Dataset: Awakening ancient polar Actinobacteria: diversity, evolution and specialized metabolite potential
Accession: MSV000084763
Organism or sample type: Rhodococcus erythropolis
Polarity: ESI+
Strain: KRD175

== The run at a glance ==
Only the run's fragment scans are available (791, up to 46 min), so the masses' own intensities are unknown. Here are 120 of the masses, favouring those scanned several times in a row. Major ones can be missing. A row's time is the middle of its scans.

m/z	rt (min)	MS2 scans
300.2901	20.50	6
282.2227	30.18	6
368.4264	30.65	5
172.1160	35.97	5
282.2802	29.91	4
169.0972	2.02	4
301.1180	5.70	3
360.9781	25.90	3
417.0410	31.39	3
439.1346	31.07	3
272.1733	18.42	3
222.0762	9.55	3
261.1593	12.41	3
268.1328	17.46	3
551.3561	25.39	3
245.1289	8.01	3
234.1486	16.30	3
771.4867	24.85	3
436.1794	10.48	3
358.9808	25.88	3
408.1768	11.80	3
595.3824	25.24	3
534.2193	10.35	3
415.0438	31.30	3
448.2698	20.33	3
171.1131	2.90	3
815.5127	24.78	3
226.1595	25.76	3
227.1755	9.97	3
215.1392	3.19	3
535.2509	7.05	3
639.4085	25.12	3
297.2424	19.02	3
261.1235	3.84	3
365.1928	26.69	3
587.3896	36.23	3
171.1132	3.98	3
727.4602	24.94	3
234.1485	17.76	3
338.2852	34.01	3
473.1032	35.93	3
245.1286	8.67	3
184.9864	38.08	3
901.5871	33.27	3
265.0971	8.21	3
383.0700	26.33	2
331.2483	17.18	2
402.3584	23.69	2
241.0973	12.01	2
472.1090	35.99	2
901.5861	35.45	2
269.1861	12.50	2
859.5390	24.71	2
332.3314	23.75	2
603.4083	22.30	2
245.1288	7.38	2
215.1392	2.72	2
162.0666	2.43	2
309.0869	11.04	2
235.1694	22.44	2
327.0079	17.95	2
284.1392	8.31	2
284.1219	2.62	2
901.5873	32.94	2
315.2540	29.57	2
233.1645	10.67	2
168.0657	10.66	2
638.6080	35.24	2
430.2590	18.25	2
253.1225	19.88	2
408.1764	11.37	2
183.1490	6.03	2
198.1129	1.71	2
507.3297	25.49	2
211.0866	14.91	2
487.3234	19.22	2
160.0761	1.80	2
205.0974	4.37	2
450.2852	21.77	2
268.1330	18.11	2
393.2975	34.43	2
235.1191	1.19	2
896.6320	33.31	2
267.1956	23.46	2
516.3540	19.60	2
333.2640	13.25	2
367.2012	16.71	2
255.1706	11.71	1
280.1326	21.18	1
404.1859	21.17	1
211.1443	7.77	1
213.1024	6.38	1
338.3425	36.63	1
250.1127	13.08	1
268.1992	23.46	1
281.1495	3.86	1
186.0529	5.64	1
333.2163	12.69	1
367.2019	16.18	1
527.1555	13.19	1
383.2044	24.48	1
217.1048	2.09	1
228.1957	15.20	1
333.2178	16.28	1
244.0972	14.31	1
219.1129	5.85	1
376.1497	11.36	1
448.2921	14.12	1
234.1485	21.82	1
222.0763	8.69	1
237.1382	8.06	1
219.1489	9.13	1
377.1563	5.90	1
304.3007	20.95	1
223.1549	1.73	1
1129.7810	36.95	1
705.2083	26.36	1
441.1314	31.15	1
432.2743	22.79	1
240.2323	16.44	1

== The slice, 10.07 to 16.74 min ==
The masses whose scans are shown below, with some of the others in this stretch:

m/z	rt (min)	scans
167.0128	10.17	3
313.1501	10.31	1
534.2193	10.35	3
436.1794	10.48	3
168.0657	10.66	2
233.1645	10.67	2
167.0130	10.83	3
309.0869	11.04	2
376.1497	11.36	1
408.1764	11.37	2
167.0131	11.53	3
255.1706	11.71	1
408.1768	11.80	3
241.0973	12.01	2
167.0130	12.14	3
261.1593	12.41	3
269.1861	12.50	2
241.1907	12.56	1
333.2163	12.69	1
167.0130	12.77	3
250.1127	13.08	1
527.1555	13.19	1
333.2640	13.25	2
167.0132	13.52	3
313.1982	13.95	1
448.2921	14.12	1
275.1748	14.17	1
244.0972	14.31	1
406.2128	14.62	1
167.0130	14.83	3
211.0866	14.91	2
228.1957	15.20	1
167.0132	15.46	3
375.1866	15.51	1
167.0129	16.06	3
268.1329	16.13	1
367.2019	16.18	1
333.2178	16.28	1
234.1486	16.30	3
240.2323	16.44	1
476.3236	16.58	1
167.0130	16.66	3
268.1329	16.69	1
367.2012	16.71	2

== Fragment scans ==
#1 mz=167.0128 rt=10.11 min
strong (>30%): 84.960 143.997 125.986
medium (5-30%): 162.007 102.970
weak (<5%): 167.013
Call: Likely inorganic or metal-containing ion.

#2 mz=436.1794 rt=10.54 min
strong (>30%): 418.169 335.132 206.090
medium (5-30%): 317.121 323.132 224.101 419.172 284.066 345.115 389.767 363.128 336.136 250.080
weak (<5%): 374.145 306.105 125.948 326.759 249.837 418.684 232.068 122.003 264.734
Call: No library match. Formula: undetermined. Neutral losses: H2O to 418.169, C3H9NO2 to 345.115.

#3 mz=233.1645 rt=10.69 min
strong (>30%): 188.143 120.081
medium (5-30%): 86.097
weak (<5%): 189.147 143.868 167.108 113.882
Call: Ion formula C14H21N2O+; adduct and structure open. Class: Carboxylic acids and derivatives.
Peak assignments:
- 86.097 C5H12N+ (C9H9NO lost)
- 120.081 C8H10N+ (C6H11NO lost)
- 188.143 C13H18N+ (CH3NO lost)

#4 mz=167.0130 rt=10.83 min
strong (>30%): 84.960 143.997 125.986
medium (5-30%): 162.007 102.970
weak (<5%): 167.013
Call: Likely inorganic or metal-containing ion.

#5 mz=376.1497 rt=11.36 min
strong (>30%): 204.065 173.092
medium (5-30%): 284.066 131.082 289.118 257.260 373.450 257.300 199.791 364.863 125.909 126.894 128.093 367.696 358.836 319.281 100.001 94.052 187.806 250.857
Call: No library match. Formula: undetermined.

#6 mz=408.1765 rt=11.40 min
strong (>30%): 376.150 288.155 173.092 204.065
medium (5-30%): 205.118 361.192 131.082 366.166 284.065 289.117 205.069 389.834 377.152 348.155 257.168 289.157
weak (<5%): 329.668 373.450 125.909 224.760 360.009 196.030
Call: Ion formula probably C19H26N3O7+.
Peak assignments:
- 131.082 C5H11N2O2+
- 173.092 C7H13N2O3+
- 204.065 C11H10NO3+
- 205.118 C8H17N2O4+
- 288.155 C12H22N3O5+ (C7H4O2 lost)
- 348.155 C17H22N3O5+ (C2H4O2 lost)
- 366.166 C17H24N3O6+ (C2H2O lost)
- 376.150 C18H22N3O6+ (CH4O lost)

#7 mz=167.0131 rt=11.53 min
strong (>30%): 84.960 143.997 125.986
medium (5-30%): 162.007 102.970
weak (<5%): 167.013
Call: Likely inorganic or metal-containing ion.

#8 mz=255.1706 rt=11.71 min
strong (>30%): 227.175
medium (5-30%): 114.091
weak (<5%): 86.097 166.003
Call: Ion C13H23N2O3+, likely [M+H]+ of C13H22N2O3; structure open. Class: Carboxylic acids and derivatives.
Peak assignments:
- 114.091 C6H12NO+ (C7H11NO2 lost)
- 227.175 C12H23N2O2+ (CO lost)

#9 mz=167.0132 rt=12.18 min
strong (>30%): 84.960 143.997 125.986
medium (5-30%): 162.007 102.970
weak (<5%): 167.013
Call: Likely inorganic or metal-containing ion.

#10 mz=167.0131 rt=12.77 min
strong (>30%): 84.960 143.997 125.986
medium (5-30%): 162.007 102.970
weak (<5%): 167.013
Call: Likely inorganic or metal-containing ion.

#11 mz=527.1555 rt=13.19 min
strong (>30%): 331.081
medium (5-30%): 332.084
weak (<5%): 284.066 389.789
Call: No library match. Formula candidates: C27H27O11+ 0.19.

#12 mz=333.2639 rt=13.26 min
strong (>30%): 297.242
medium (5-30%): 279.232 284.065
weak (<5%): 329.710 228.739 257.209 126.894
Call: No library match. Formula candidates: C18H37O5+ 0.33. Neutral losses: 2 H2O to 297.242, 3 H2O to 279.232.

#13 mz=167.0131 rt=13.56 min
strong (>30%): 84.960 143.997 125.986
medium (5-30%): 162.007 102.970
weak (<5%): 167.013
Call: Likely inorganic or metal-containing ion.

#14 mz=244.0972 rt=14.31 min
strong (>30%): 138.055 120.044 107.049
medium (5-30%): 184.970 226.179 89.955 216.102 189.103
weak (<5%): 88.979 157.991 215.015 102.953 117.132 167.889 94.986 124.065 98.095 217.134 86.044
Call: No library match. Formula candidates: C14H14NO3+ 0.83. If right, neutral C14H13NO3, [M+H]+. If C14H14NO3+: fragment formulas: 216.102 C13H14NO2+, 138.055 C7H8NO2+, 120.044 C7H6NO+, 107.049 C7H7O+.

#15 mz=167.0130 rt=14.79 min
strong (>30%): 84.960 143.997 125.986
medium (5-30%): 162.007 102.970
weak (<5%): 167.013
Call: Likely inorganic or metal-containing ion.

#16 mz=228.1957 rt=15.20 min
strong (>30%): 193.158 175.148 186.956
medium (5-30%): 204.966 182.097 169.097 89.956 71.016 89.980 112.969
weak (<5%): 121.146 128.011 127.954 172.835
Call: Ion formula probably C13H26NO2+.
Peak assignments:
- 175.148 C13H19+ (2 H2O + NH3 lost)
- 193.158 C13H21O+ (H2O + NH3 lost)

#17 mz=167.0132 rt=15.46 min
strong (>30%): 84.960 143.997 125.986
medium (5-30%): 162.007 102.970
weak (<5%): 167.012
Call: Likely inorganic or metal-containing ion.

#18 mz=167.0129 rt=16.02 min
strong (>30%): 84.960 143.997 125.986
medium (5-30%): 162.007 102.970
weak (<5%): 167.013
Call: Likely inorganic or metal-containing ion.

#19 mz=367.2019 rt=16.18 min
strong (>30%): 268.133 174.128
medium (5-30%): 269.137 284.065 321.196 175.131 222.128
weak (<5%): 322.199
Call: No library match. Formula candidates: C22H27N2O3+ 0.50.

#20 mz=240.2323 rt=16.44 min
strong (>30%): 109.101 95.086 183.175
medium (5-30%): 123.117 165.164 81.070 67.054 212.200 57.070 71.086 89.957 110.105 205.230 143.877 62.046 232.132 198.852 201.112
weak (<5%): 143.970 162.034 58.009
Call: Ion formula probably C15H30NO+.
Peak assignments:
- 57.070 C4H9+ (C11H21NO lost)
- 67.054 C5H7+ (C10H23NO lost)
- 71.086 C5H11+ (C10H19NO lost)
- 81.070 C6H9+ (C9H21NO lost)
- 95.086 C7H11+ (C8H19NO lost)
- 109.101 C8H13+ (C7H17NO lost)
- 123.117 C9H15+ (C6H15NO lost)
- 165.164 C12H21+ (C3H9NO lost)
- 183.175 C12H23O+ (C3H7N lost)

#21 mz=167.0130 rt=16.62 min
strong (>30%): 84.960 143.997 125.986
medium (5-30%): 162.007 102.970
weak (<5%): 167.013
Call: Likely inorganic or metal-containing ion.

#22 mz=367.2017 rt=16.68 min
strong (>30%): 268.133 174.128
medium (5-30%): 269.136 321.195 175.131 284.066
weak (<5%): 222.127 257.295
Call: Ion formula probably C22H27N2O3+. A better scan would help confirm this.
Peak assignments:
- 174.128 C12H16N+ (C10H11NO3 lost)
- 268.133 C17H18NO2+ (C5H9NO lost)

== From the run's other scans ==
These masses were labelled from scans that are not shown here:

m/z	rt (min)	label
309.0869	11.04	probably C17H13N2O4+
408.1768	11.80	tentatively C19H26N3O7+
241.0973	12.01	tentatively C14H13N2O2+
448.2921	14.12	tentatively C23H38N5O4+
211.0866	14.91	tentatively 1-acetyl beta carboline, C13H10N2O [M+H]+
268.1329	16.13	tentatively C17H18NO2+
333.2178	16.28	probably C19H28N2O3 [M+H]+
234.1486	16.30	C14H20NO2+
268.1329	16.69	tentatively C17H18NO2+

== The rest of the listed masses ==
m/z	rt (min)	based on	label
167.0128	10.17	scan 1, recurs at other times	probably an inorganic or metal-containing ion (perhaps background, or a peak's tail)
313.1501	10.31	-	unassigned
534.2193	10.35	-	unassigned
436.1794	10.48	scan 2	unassigned
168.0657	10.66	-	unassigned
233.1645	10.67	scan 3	C14H21N2O+
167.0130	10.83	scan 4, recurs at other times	probably an inorganic or metal-containing ion (perhaps background, or a peak's tail)
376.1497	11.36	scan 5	unassigned
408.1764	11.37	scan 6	tentatively C19H26N3O7+
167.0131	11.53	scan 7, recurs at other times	probably an inorganic or metal-containing ion (perhaps background, or a peak's tail)
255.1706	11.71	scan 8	probably C13H22N2O3 [M+H]+
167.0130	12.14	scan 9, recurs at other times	probably an inorganic or metal-containing ion (perhaps background, or a peak's tail)
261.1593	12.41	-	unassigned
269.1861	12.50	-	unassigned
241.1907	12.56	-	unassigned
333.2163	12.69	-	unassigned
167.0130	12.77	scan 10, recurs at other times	probably an inorganic or metal-containing ion (perhaps background, or a peak's tail)
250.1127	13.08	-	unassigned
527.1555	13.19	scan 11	unassigned
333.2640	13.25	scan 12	unassigned
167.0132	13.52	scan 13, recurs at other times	probably an inorganic or metal-containing ion (perhaps background, or a peak's tail)
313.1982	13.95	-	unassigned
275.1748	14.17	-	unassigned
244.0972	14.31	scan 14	unassigned
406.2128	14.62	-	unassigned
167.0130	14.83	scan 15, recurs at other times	probably an inorganic or metal-containing ion (perhaps background, or a peak's tail)
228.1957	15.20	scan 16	tentatively C13H26NO2+
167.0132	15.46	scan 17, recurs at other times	probably an inorganic or metal-containing ion (perhaps background, or a peak's tail)
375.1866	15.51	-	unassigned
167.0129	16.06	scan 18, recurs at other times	probably an inorganic or metal-containing ion (perhaps background, or a peak's tail)
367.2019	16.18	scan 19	unassigned
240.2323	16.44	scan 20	tentatively C15H30NO+
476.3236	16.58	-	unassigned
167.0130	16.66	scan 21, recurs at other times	probably an inorganic or metal-containing ion (perhaps background, or a peak's tail)
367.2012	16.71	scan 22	tentatively C22H27N2O3+